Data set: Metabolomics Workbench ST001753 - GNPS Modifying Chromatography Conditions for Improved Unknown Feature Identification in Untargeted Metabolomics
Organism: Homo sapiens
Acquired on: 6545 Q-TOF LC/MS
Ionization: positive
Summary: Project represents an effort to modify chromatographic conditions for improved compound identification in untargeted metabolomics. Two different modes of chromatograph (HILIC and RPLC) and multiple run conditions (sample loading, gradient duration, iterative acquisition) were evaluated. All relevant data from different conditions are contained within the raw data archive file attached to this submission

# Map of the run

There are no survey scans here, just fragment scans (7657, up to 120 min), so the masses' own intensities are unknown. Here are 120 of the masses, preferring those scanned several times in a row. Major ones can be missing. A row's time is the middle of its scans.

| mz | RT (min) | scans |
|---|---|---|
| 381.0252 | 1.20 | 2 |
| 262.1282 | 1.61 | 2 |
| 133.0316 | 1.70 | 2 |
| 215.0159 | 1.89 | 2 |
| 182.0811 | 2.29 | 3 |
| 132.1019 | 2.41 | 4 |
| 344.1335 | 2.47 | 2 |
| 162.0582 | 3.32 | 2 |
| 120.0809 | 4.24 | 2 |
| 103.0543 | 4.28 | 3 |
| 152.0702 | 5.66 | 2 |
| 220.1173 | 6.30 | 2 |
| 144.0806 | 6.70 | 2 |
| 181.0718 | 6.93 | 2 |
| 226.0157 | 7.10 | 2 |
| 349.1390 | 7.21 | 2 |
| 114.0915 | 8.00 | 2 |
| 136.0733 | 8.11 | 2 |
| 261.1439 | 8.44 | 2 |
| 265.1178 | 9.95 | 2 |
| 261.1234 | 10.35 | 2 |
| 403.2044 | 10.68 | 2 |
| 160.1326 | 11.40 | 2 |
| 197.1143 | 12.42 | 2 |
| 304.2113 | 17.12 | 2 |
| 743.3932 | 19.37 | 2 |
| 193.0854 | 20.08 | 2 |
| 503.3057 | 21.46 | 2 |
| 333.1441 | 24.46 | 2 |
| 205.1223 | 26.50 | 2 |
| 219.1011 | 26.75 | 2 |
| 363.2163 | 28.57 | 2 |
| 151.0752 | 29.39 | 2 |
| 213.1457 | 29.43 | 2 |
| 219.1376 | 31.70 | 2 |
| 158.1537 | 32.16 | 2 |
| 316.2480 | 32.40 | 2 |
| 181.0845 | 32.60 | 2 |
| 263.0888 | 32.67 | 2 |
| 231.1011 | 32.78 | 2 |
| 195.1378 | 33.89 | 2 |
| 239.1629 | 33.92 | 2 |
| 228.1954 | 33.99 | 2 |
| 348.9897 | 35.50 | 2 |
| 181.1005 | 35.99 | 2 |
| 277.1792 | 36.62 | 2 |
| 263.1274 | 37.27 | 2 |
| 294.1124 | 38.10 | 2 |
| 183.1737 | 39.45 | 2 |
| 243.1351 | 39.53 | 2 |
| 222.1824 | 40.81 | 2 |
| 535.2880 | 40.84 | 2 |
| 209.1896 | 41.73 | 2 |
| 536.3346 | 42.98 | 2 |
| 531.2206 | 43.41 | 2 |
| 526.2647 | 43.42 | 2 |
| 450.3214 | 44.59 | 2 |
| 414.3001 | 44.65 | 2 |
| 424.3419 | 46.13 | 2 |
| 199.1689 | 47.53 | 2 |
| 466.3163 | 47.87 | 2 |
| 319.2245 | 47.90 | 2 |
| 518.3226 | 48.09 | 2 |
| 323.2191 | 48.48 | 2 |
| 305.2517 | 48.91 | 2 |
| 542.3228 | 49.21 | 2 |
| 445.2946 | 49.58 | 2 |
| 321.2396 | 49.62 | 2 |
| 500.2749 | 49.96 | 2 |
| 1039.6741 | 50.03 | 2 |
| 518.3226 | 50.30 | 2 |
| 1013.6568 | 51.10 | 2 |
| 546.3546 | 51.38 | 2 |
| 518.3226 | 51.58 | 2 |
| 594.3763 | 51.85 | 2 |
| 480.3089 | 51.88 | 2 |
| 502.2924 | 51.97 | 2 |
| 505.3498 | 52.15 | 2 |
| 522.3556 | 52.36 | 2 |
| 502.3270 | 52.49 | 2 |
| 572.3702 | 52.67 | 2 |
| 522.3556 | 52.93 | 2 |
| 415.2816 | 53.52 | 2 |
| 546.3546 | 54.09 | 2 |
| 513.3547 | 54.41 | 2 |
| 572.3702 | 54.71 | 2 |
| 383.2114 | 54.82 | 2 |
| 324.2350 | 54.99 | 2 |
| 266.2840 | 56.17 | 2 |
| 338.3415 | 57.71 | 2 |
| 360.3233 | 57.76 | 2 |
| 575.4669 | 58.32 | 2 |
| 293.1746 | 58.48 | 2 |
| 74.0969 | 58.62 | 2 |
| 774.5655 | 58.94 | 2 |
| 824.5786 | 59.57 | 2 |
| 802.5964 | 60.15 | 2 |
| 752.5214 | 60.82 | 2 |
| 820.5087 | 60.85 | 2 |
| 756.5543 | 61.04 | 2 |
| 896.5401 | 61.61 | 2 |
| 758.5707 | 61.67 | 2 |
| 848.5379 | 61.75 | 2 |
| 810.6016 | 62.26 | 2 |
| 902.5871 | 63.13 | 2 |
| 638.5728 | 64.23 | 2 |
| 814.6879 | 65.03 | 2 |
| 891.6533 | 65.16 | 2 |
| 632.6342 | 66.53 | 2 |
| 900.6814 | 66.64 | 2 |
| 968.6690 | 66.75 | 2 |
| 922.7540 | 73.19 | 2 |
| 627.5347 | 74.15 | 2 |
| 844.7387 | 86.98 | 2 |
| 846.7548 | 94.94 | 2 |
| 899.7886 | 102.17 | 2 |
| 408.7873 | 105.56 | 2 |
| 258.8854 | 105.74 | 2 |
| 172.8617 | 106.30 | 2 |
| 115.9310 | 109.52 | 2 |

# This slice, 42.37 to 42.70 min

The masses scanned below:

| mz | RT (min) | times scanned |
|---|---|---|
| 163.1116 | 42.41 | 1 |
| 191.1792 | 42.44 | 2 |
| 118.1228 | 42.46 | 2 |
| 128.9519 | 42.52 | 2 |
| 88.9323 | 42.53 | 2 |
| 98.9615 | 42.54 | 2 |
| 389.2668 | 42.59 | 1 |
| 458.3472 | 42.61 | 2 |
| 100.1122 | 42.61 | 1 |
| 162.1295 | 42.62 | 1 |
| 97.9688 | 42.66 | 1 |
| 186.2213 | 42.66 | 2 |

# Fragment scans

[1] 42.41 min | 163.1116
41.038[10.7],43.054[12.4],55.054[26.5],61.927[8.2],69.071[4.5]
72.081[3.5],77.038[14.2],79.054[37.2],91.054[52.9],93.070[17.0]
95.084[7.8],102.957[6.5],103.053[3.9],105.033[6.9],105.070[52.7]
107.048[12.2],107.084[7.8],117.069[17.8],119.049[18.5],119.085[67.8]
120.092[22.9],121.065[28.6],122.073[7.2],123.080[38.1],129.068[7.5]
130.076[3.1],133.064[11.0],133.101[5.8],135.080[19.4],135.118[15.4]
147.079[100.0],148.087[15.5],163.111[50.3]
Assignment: The ion is C11H15O+.
Peak formulas, by exact mass: 163.111: C11H15O+ (precursor); 148.087: C10H12O+•; 135.080: C9H11O+; 133.101: C10H13+; 133.064: C9H9O+; 123.080: C8H11O+; 121.065: C8H9O+; 119.085: C9H11+; 119.049: C8H7O+; 117.069: C9H9+; 107.084: C8H11+; 107.048: C7H7O+; 105.070: C8H9+; 105.033: C7H5O+; 93.070: C7H9+; 91.054: C7H7+; 79.054: C6H7+; 77.038: C6H5+; 55.054: C4H7+; 43.054: C3H7+; 41.038: C3H5+

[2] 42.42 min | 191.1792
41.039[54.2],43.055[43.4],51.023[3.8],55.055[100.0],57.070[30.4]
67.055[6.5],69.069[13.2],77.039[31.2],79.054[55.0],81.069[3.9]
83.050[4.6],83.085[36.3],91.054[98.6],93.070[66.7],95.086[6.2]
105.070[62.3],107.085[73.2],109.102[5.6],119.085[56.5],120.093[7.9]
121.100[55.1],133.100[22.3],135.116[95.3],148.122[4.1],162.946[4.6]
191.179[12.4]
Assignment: The ion is C14H23+.
Peak formulas, by exact mass: 191.179: C14H23+ (precursor); 135.116: C10H15+; 133.100: C10H13+; 121.100: C9H13+; 119.085: C9H11+; 109.102: C8H13+; 107.085: C8H11+; 105.070: C8H9+; 95.086: C7H11+; 93.070: C7H9+; 91.054: C7H7+; 83.085: C6H11+; 79.054: C6H7+; 77.039: C6H5+; 69.069: C5H9+; 67.055: C5H7+; 57.070: C4H9+; 55.055: C4H7+; 43.055: C3H7+; 41.039: C3H5+

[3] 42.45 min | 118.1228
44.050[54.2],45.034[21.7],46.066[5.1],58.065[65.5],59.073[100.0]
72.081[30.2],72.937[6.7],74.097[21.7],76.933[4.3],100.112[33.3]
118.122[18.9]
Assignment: Likely N,N-Diethylethanolamine, CCN(CC)CCO (C6H15NO, [M+H]+). Class: Organonitrogen compounds.
Peak formulas, by exact mass: 118.122: C6H16NO+ (precursor); 100.112: C6H14N+; 74.097: C4H12N+; 72.081: C4H10N+; 58.065: C3H8N+; 46.066: C2H8N+; 45.034: C2H5O+; 44.050: C2H6N+
Possible structures for C6H15NO [M+H]+ (probability): N,N-Diethylethanolamine, CCN(CC)CCO (80%); none of these (20%)

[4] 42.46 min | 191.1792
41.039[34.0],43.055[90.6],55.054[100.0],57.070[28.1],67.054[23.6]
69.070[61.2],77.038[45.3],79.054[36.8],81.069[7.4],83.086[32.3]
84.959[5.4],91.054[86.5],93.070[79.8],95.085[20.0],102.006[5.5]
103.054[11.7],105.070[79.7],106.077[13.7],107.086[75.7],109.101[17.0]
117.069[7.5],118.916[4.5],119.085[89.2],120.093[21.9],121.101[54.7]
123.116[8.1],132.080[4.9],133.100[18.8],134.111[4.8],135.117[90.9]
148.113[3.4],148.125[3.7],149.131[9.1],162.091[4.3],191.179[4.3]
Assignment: The ion is C14H23+.
Peak formulas, by exact mass: 191.179: C14H23+ (precursor); 135.117: C10H15+; 133.100: C10H13+; 123.116: C9H15+; 121.101: C9H13+; 120.093: C9H12+•; 119.085: C9H11+; 109.101: C8H13+; 107.086: C8H11+; 106.077: C8H10+•; 105.070: C8H9+; 95.085: C7H11+; 93.070: C7H9+; 91.054: C7H7+; 83.086: C6H11+; 81.069: C6H9+; 79.054: C6H7+; 77.038: C6H5+; 69.070: C5H9+; 67.054: C5H7+; 57.070: C4H9+; 55.054: C4H7+; 43.055: C3H7+; 41.039: C3H5+

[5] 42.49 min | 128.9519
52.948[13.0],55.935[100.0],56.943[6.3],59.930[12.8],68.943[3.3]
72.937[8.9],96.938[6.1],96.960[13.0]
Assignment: Reads as inorganic or metal-containing ion.

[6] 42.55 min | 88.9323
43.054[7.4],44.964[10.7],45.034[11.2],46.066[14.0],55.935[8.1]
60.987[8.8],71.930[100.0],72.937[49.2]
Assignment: Reads as inorganic or metal-containing ion.

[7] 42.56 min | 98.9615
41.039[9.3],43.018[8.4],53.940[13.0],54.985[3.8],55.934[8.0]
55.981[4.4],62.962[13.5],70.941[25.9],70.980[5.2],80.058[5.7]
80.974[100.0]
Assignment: Reads as inorganic or metal-containing ion.

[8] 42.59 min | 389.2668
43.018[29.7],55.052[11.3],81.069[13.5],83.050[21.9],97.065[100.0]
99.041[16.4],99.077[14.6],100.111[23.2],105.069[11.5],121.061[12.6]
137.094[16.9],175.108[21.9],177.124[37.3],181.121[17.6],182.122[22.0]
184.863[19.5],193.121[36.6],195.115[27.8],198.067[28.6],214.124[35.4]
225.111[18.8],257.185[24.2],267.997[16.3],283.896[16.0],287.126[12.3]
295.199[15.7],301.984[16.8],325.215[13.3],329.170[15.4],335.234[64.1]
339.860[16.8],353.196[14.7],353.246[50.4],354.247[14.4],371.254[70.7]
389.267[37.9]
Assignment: Mass differences fit 2 H2O to 353.246, 3 H2O to 335.234. Low-mass fragments fit 105.069 C8H9+, 100.111 C6H14N+, 97.065 C6H9O+, 83.050 C5H7O+, 43.018 C2H3O+. No formula scored well. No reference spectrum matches.

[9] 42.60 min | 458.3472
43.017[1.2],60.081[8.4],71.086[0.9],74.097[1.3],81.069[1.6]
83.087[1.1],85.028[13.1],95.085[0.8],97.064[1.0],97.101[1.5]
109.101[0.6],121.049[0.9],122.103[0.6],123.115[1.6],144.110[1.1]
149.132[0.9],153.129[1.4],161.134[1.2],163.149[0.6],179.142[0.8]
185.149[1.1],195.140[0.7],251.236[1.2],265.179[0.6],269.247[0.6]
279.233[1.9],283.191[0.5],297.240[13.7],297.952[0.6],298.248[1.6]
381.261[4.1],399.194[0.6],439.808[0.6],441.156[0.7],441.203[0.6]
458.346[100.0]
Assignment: Fragments are those of a acylcarnitine. Mass fits CAR 18:1;O2, C25H47NO6, as [M+H]+. Only the carbons, unsaturation and extra oxygens of the chain are known.
Peak formulas, by exact mass: 458.346: C25H48NO6+ (precursor); 381.261: C22H37O5+; 297.240: C18H33O3+; 269.247: C17H33O2+; 251.236: C17H31O+; 179.142: C12H19O+; 149.132: C11H17+; 121.049: C4H9O4+; 109.101: C8H13+; 97.101: C7H13+; 97.064: C6H9O+; 95.085: C7H11+; 85.028: C4H5O2+; 81.069: C6H9+; 71.086: C5H11+; 60.081: C3H10N+; 43.017: C2H3O+

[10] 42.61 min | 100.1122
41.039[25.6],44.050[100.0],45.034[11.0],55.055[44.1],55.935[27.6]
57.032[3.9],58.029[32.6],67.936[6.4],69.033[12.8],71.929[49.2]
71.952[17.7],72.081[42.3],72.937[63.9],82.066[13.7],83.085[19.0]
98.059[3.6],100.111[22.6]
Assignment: Likely formula C6H13N ([M+H]+, ion C6H14N+).
Peak formulas, by exact mass: 100.111: C6H14N+ (precursor); 83.085: C6H11+; 72.081: C4H10N+; 55.055: C4H7+; 44.050: C2H6N+; 41.039: C3H5+
Possible structures for C6H13N [M+H]+ (probability): CC1CCCCN1 (23%); 4-Methylpiperidine, CC1CCNCC1 (6%); Hexamethyleneimine, C1CCCNCC1 (5%); Cyclohexylamine, NC1CCCCC1 (5%); none of these (61%)

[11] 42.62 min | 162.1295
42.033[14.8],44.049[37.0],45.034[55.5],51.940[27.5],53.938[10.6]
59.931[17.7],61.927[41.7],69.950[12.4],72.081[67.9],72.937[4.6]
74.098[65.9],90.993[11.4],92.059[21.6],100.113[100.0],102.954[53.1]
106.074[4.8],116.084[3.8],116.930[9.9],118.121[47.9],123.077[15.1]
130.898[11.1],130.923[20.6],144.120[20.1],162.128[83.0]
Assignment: Mass differences fit H2O to 144.120. Low-mass fragments fit 72.081 C4H10N+, 44.049 C2H6N+. No formula scored well. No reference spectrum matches.

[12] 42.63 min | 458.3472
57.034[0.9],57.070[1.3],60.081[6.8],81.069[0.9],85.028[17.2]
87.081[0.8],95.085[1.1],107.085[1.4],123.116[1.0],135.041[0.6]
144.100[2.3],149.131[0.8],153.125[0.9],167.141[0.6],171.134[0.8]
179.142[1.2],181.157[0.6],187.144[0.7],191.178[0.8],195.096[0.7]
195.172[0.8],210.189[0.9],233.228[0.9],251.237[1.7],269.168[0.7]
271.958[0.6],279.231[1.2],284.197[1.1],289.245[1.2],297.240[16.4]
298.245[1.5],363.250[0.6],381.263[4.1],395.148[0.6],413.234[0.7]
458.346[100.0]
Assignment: CAR 18:1;O2, C25H47NO6, [M+H]+; acylcarnitine by its class-specific fragments.
Peak formulas, by exact mass: 458.346: C25H48NO6+ (precursor); 381.263: C22H37O5+; 297.240: C18H33O3+; 279.231: C18H31O2+; 251.237: C17H31O+; 179.142: C12H19O+; 123.116: C9H15+; 107.085: C8H11+; 95.085: C7H11+; 87.081: C5H11O+; 85.028: C4H5O2+; 81.069: C6H9+; 60.081: C3H10N+; 57.070: C4H9+; 57.034: C3H5O+

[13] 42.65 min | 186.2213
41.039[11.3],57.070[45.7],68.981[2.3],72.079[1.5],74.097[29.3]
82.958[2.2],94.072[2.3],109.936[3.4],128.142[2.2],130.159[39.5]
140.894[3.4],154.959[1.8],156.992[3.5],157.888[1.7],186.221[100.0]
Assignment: The ion is C12H28N+. Class: Organonitrogen compounds.
Peak formulas, by exact mass: 186.221: C12H28N+ (precursor); 130.159: C8H20N+; 128.142: C8H18N+; 74.097: C4H12N+; 57.070: C4H9+; 41.039: C3H5+

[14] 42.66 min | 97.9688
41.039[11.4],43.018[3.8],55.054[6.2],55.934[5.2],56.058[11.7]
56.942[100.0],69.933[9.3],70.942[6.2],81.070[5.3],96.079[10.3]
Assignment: Reads as inorganic or metal-containing ion.

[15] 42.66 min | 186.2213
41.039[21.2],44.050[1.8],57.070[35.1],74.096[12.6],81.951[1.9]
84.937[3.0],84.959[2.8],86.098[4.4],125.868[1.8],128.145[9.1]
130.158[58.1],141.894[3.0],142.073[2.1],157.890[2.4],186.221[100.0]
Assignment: The ion is C12H28N+. Class: Organonitrogen compounds.
Peak formulas, by exact mass: 186.221: C12H28N+ (precursor); 130.158: C8H20N+; 74.096: C4H12N+; 57.070: C4H9+; 41.039: C3H5+

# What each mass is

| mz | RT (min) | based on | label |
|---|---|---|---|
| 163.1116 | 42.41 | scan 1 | C11H15O+ |
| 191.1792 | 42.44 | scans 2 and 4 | C14H23+ |
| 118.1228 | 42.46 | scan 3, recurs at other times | likely N,N-Diethylethanolamine, C6H15NO [M+H]+, usually a lab contaminant (perhaps background, or a peak's tail) |
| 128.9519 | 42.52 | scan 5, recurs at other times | probably an inorganic or metal-containing ion (perhaps background, or a peak's tail) |
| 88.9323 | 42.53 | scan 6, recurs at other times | probably an inorganic or metal-containing ion (perhaps background, or a peak's tail) |
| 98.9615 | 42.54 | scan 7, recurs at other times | probably an inorganic or metal-containing ion (perhaps background, or a peak's tail) |
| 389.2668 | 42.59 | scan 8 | unknown |
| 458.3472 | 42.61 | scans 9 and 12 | CAR 18:1;O2, C25H47NO6 [M+H]+ |
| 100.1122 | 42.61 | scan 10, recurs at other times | probably C6H13N [M+H]+ (perhaps background, or a peak's tail) |
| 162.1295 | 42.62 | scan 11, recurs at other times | unknown (perhaps background, or a peak's tail) |
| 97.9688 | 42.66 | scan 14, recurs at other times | probably an inorganic or metal-containing ion (perhaps background, or a peak's tail) |
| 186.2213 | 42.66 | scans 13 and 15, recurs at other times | C12H28N+ (perhaps background, or a peak's tail) |